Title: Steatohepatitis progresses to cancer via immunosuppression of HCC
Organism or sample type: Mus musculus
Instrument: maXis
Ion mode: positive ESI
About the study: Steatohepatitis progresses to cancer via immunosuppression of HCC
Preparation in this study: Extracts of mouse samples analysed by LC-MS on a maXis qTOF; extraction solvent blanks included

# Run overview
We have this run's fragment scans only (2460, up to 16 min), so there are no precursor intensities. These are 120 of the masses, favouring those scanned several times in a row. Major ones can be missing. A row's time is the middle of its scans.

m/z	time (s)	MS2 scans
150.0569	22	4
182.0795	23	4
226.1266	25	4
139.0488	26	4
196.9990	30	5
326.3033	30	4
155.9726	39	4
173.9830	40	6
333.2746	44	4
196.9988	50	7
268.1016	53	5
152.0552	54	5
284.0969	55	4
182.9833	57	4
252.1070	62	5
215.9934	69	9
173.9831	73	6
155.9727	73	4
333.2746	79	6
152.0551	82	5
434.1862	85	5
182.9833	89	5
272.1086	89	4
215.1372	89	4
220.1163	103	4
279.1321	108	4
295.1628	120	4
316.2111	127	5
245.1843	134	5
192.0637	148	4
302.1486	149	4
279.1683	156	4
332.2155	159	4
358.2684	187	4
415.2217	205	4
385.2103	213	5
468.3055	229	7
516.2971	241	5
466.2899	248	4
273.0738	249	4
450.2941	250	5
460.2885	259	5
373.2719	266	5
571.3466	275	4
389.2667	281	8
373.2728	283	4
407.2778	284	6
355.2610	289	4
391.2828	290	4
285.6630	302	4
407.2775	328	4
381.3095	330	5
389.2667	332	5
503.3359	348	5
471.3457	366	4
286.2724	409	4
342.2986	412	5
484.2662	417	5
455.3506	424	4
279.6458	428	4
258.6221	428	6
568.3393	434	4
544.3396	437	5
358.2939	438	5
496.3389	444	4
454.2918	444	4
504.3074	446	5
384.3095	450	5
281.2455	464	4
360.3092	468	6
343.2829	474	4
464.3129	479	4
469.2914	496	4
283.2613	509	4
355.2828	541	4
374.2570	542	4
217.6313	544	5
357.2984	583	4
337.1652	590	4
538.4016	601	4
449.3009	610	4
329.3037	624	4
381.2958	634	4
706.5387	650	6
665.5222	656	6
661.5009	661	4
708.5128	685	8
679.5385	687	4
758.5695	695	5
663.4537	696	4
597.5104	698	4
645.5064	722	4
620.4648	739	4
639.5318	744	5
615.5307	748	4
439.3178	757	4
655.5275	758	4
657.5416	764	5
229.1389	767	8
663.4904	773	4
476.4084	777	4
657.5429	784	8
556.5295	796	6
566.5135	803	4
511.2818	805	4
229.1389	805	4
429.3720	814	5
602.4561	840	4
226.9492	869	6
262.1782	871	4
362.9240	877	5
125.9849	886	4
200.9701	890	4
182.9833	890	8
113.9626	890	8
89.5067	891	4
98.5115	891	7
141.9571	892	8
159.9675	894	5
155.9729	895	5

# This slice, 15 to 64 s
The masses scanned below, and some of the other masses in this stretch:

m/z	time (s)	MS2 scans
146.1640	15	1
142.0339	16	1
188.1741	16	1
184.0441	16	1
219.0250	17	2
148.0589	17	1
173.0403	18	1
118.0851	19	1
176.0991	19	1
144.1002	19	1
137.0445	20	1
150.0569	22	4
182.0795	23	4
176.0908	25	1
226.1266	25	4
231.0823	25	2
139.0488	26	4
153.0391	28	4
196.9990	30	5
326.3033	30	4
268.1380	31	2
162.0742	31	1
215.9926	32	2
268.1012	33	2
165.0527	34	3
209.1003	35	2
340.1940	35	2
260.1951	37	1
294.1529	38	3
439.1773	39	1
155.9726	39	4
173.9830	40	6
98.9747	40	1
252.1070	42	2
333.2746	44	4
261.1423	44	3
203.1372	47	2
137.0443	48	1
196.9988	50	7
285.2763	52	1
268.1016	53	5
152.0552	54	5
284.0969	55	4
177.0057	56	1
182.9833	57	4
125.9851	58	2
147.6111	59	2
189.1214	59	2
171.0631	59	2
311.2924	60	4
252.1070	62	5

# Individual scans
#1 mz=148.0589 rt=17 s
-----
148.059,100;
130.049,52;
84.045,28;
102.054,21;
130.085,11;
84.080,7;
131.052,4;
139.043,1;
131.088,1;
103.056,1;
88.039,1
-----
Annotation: Likely glutamic acid, NC(CCC(=O)O)C(=O)O (C5H9NO4, [M+H]+). Likely class: Carboxylic acids and derivatives.
Possible structures for C5H9NO4 [M+H]+ (probability):
- glutamic acid, NC(CCC(=O)O)C(=O)O: 78%
- something else: 22%
Peak assignments:
- 84.045: C4H6NO+ (CH2O2 + H2O lost)
- 102.054: C4H8NO2+ (CH2O2 lost)
- 130.049: C5H8NO3+ (H2O lost)
- 148.059: precursor

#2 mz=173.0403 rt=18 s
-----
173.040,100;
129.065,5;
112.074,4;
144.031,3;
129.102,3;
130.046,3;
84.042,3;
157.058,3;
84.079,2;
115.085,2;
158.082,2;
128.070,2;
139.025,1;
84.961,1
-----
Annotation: No formula scored well. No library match.

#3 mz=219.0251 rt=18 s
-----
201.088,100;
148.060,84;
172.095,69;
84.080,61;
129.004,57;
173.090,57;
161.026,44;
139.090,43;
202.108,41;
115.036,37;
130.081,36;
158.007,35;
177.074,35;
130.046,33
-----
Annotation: No formula scored well. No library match.

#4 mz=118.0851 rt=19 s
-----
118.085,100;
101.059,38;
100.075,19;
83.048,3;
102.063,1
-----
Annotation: Ion formula C5H12NO2+; adduct and structure open. A better scan would help confirm this.
Peak assignments:
- 83.048: C5H7O+ (H2O + NH3 lost)
- 100.075: C5H10NO+ (H2O lost)
- 101.059: C5H9O2+ (NH3 lost)
- 118.085: precursor

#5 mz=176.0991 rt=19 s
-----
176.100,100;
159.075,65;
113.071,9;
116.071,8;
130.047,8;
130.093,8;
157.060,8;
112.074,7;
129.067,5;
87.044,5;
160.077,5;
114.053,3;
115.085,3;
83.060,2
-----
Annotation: Precursor loses CH2O2 to 130.093. No formula scored well. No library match.

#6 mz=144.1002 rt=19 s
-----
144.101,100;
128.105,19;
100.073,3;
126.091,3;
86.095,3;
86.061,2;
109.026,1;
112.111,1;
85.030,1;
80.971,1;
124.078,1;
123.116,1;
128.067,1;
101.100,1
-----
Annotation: Best ion formula, uncertain: C7H14NO2+.

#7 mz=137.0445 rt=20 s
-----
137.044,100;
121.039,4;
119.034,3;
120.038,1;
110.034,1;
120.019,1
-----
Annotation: Best ion formula, uncertain: C4H9O5+. May be an in-source fragment.

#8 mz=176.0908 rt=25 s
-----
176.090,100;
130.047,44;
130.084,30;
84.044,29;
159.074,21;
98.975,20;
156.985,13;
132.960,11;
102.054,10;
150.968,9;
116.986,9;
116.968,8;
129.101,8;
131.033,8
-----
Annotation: Likely formula C7H13NO4 ([M+H]+, ion C7H14NO4+).

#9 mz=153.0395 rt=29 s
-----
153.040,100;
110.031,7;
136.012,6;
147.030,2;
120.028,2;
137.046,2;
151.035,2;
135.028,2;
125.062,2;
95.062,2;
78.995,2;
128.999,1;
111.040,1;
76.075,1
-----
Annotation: Likely formula C5H4N4O2 ([M+H]+, ion C5H5N4O2+).

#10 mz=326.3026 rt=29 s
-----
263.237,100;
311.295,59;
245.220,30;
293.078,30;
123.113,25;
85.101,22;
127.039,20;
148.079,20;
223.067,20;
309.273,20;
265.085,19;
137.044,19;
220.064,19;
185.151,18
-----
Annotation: Best ion formula, uncertain: C20H40NO2+. Much of the strong signal is not assigned to this ion.

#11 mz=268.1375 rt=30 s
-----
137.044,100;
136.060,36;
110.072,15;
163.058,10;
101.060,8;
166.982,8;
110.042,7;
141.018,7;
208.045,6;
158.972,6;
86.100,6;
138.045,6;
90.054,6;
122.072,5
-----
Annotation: Likely formula C11H17N5O3 ([M+H]+, ion C11H18N5O3+). A better scan would help confirm this.
Peak assignments:
- 90.054: C3H8NO2+ (C8H10N4O lost)
- 101.060: C5H9O2+ (C6H9N5O lost)
- 136.060: C5H6N5+ (C6H12O3 lost)
- 137.044: C5H5N4O+ (C6H13NO2 lost)

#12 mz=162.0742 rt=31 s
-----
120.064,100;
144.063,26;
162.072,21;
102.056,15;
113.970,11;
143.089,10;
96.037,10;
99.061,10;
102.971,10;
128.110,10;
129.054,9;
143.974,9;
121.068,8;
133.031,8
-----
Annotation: Best ion formula, uncertain: C6H12NO4+. This ion alone may not settle the call.
Peak assignments:
- 120.064: C4H10NO3+ (C2H2O lost)

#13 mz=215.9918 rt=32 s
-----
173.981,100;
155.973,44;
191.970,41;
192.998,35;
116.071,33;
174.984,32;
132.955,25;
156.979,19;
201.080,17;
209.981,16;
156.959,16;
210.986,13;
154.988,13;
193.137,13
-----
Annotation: Precursor loses C2H2O to 173.981. No formula scored well. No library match.

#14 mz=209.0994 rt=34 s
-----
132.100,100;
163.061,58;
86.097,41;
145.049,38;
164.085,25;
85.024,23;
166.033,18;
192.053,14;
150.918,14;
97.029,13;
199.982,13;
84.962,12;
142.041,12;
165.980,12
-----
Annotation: By mass alone: 86.097 C5H12N+. Commonly read as 86.097 (leucine or isoleucine immonium), though other structures fit. No formula scored well. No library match.

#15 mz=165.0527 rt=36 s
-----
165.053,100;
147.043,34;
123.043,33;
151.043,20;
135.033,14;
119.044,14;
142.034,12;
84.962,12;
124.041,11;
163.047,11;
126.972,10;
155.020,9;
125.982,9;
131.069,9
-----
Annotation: Ion formula C9H9O3+; adduct and structure open. A better scan would help confirm this.

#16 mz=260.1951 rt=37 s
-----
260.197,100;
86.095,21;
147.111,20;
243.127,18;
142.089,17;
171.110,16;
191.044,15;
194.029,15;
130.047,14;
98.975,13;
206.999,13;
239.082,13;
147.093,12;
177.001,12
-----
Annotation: Ion formula C12H26N3O3+; adduct and structure open. A better scan would help confirm this. Much of the strong signal is not assigned to this ion.

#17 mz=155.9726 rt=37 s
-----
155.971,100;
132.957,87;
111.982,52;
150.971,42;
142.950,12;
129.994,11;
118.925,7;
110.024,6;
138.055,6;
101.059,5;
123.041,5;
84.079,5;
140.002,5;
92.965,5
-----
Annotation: Reads as inorganic or metal-containing ion.

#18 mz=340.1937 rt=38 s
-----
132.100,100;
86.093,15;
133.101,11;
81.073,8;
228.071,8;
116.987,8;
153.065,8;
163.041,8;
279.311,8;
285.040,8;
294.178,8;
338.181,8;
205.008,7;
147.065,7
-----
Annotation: No formula scored well. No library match.

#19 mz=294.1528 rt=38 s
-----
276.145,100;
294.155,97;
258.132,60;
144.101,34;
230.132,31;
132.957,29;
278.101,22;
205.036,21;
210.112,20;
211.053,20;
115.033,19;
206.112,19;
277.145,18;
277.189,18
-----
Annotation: Ion formula C12H24NO7+; adduct and structure open. A better scan would help confirm this.

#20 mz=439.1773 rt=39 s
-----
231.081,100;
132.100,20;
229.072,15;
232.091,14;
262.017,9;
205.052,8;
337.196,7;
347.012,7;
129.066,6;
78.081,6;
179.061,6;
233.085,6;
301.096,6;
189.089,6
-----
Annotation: Likely formula C8H16O6 ([2M+Na]+, ion C16H32NaO12+). This ion alone may not settle the call.
Peak assignments:
- 189.089: C12H13O2+
- 231.081: C8H16NaO6+

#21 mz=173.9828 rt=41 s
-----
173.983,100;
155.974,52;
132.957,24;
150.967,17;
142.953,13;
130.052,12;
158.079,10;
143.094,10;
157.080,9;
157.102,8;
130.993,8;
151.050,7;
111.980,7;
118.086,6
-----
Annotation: Reads as inorganic or metal-containing ion. A better scan would help confirm this.

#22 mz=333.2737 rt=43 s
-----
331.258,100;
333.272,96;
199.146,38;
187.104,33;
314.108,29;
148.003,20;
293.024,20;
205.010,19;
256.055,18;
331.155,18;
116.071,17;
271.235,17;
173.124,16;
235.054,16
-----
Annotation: Best ion formula, uncertain: C20H38NaO2+. This ion alone may not settle the call. Much of the strong signal is not assigned to this ion.

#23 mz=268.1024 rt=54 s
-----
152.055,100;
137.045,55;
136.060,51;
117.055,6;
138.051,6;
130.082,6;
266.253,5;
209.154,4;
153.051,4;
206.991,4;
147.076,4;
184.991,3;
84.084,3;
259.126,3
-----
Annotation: Precursor loses C5H8O4 to 136.060. No formula scored well. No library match.

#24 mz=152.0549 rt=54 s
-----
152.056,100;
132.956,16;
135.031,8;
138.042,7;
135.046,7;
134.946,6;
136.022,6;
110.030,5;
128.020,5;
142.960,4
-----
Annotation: Ion formula C5H6N5O+; adduct and structure open. A better scan would help confirm this.

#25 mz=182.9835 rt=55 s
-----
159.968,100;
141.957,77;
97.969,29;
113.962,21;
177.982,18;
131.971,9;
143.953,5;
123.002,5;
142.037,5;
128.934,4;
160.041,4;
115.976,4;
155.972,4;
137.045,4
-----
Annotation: Reads as inorganic or metal-containing ion.

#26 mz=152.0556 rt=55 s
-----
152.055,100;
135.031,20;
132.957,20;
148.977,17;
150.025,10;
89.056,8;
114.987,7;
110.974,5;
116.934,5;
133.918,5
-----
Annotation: Ion formula C5H6N5O+; adduct and structure open. A better scan would help confirm this.

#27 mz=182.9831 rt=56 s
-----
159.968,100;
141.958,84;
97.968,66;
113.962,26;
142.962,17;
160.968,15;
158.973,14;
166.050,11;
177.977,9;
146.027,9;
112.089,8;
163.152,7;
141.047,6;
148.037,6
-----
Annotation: Reads as inorganic or metal-containing ion.

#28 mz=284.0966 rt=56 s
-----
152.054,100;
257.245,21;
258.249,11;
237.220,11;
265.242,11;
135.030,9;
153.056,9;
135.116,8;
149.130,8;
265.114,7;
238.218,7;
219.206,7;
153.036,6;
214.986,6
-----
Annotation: Best ion formula, uncertain: C10H14N5O5+.

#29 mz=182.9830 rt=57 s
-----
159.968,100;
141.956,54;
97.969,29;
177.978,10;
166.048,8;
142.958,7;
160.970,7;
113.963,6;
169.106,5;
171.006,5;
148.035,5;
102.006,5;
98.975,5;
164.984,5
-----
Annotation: Reads as inorganic or metal-containing ion.

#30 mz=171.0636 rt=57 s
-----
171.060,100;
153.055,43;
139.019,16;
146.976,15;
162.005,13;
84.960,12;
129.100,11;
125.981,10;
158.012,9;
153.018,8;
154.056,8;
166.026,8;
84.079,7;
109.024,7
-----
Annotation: No formula scored well. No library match.

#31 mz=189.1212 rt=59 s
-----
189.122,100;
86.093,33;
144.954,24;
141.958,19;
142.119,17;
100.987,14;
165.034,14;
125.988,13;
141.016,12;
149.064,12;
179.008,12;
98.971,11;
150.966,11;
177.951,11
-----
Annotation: Ion formula C8H17N2O3+; adduct and structure open. A better scan would help confirm this. Much of the strong signal is not assigned to this ion.

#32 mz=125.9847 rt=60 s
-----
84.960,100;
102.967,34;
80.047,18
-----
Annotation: Reads as calcium adduct ion (CaC3H4NO2+).

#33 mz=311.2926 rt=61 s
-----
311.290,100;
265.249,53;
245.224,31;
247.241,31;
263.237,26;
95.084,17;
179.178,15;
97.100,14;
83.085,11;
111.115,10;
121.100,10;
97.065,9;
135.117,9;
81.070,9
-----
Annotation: Likely the lipid FA 18:1 ethyl ester (C20H38O2, [M+H]+).
Peak assignments:
- 81.070: C6H9+
- 83.085: C6H11+
- 95.084: C7H11+
- 97.065: C6H9O+
- 97.100: C7H13+
- 111.115: C8H15+
- 121.100: C9H13+
- 179.178: C13H23+ (C7H16O2 lost)
- 245.224: C18H29+
- 247.241: C18H31+
- 263.237: C18H31O+
- 265.249: C18H33O+ (C2H6O lost)
- 311.290: precursor

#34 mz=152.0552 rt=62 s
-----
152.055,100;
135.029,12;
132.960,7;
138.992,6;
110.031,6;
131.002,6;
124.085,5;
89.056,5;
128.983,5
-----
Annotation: Best ion formula, uncertain: C5H6N5O+.

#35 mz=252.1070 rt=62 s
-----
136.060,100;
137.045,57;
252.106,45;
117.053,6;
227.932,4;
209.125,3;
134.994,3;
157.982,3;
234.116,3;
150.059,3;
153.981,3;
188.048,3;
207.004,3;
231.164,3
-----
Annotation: Tentatively Deoxyadenosine, Nc1ncnc2c1ncn2C1CC(O)C(CO)O1 (C10H13N5O3, [M+H]+).
Possible structures for C10H13N5O3 [M+H]+ (probability):
- Deoxyadenosine, Nc1ncnc2c1ncn2C1CC(O)C(CO)O1: 57%
- 5'-deoxyadenosine, CC1OC(n2cnc3c(N)ncnc32)C(O)C1O: 4%
- cordycepin, Nc1ncnc2c1ncn2C1OC(CO)CC1O: 4%
- something else: 35%
Peak assignments:
- 117.053: C5H9O3+ (C5H5N5 lost)
- 136.060: C5H6N5+ (C5H8O3 lost)
- 137.045: C5H5N4O+ (C5H9NO2 lost)
- 252.106: precursor

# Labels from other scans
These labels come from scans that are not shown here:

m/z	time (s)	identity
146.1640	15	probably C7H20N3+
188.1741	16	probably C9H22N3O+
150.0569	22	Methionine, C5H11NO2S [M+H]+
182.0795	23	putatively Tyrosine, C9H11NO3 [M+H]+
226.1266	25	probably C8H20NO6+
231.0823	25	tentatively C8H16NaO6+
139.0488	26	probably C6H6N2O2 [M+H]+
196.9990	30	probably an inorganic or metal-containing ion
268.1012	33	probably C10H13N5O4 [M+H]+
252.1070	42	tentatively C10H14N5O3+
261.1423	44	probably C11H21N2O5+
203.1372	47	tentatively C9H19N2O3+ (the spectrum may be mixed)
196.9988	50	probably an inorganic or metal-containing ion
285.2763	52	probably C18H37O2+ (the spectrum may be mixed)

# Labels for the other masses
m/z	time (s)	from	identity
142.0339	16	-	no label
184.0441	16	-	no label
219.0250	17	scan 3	no label
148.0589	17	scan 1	likely glutamic acid, C5H9NO4 [M+H]+
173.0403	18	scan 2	no label
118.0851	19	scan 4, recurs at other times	probably C5H12NO2+ (perhaps background, or a peak's tail)
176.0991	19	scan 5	no label
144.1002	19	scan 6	tentatively C7H14NO2+
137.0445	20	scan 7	tentatively C4H9O5+
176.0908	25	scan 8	probably C7H13NO4 [M+H]+
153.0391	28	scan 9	probably C5H4N4O2 [M+H]+
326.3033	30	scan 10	tentatively C20H40NO2+ (the spectrum may be mixed)
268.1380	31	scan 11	probably C11H17N5O3 [M+H]+
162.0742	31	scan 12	tentatively C6H12NO4+
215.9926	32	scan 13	no label
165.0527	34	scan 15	probably C9H9O3+
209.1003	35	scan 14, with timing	probably [M+H]+ of the molecule that gives 439.1773 (C8H16O6)
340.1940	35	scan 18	no label
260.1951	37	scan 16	probably C12H26N3O3+ (the spectrum may be mixed)
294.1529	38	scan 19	probably C12H24NO7+
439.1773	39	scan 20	probably C8H16O6 [2M+Na]+
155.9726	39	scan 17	probably an inorganic or metal-containing ion
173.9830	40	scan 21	probably an inorganic or metal-containing ion
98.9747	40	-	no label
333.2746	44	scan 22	tentatively C20H38NaO2+ (the spectrum may be mixed)
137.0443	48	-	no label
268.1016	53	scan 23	no label
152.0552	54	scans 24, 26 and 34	probably C5H6N5O+
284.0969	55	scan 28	tentatively C10H14N5O5+
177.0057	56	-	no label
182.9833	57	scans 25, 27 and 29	probably an inorganic or metal-containing ion
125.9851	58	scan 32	probably a calcium adduct ion
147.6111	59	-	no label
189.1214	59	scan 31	probably C8H17N2O3+ (the spectrum may be mixed)
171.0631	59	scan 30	no label
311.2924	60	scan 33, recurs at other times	likely FA 18:1 ethyl ester, C20H38O2 [M+H]+ (perhaps background, or a peak's tail)
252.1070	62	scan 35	tentatively Deoxyadenosine, C10H13N5O3 [M+H]+

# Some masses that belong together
- At 39 s, 2 masses probably come from one molecule, C8H16O6: 439.1773 [2M+Na]+ and 209.1003 [M+H]+.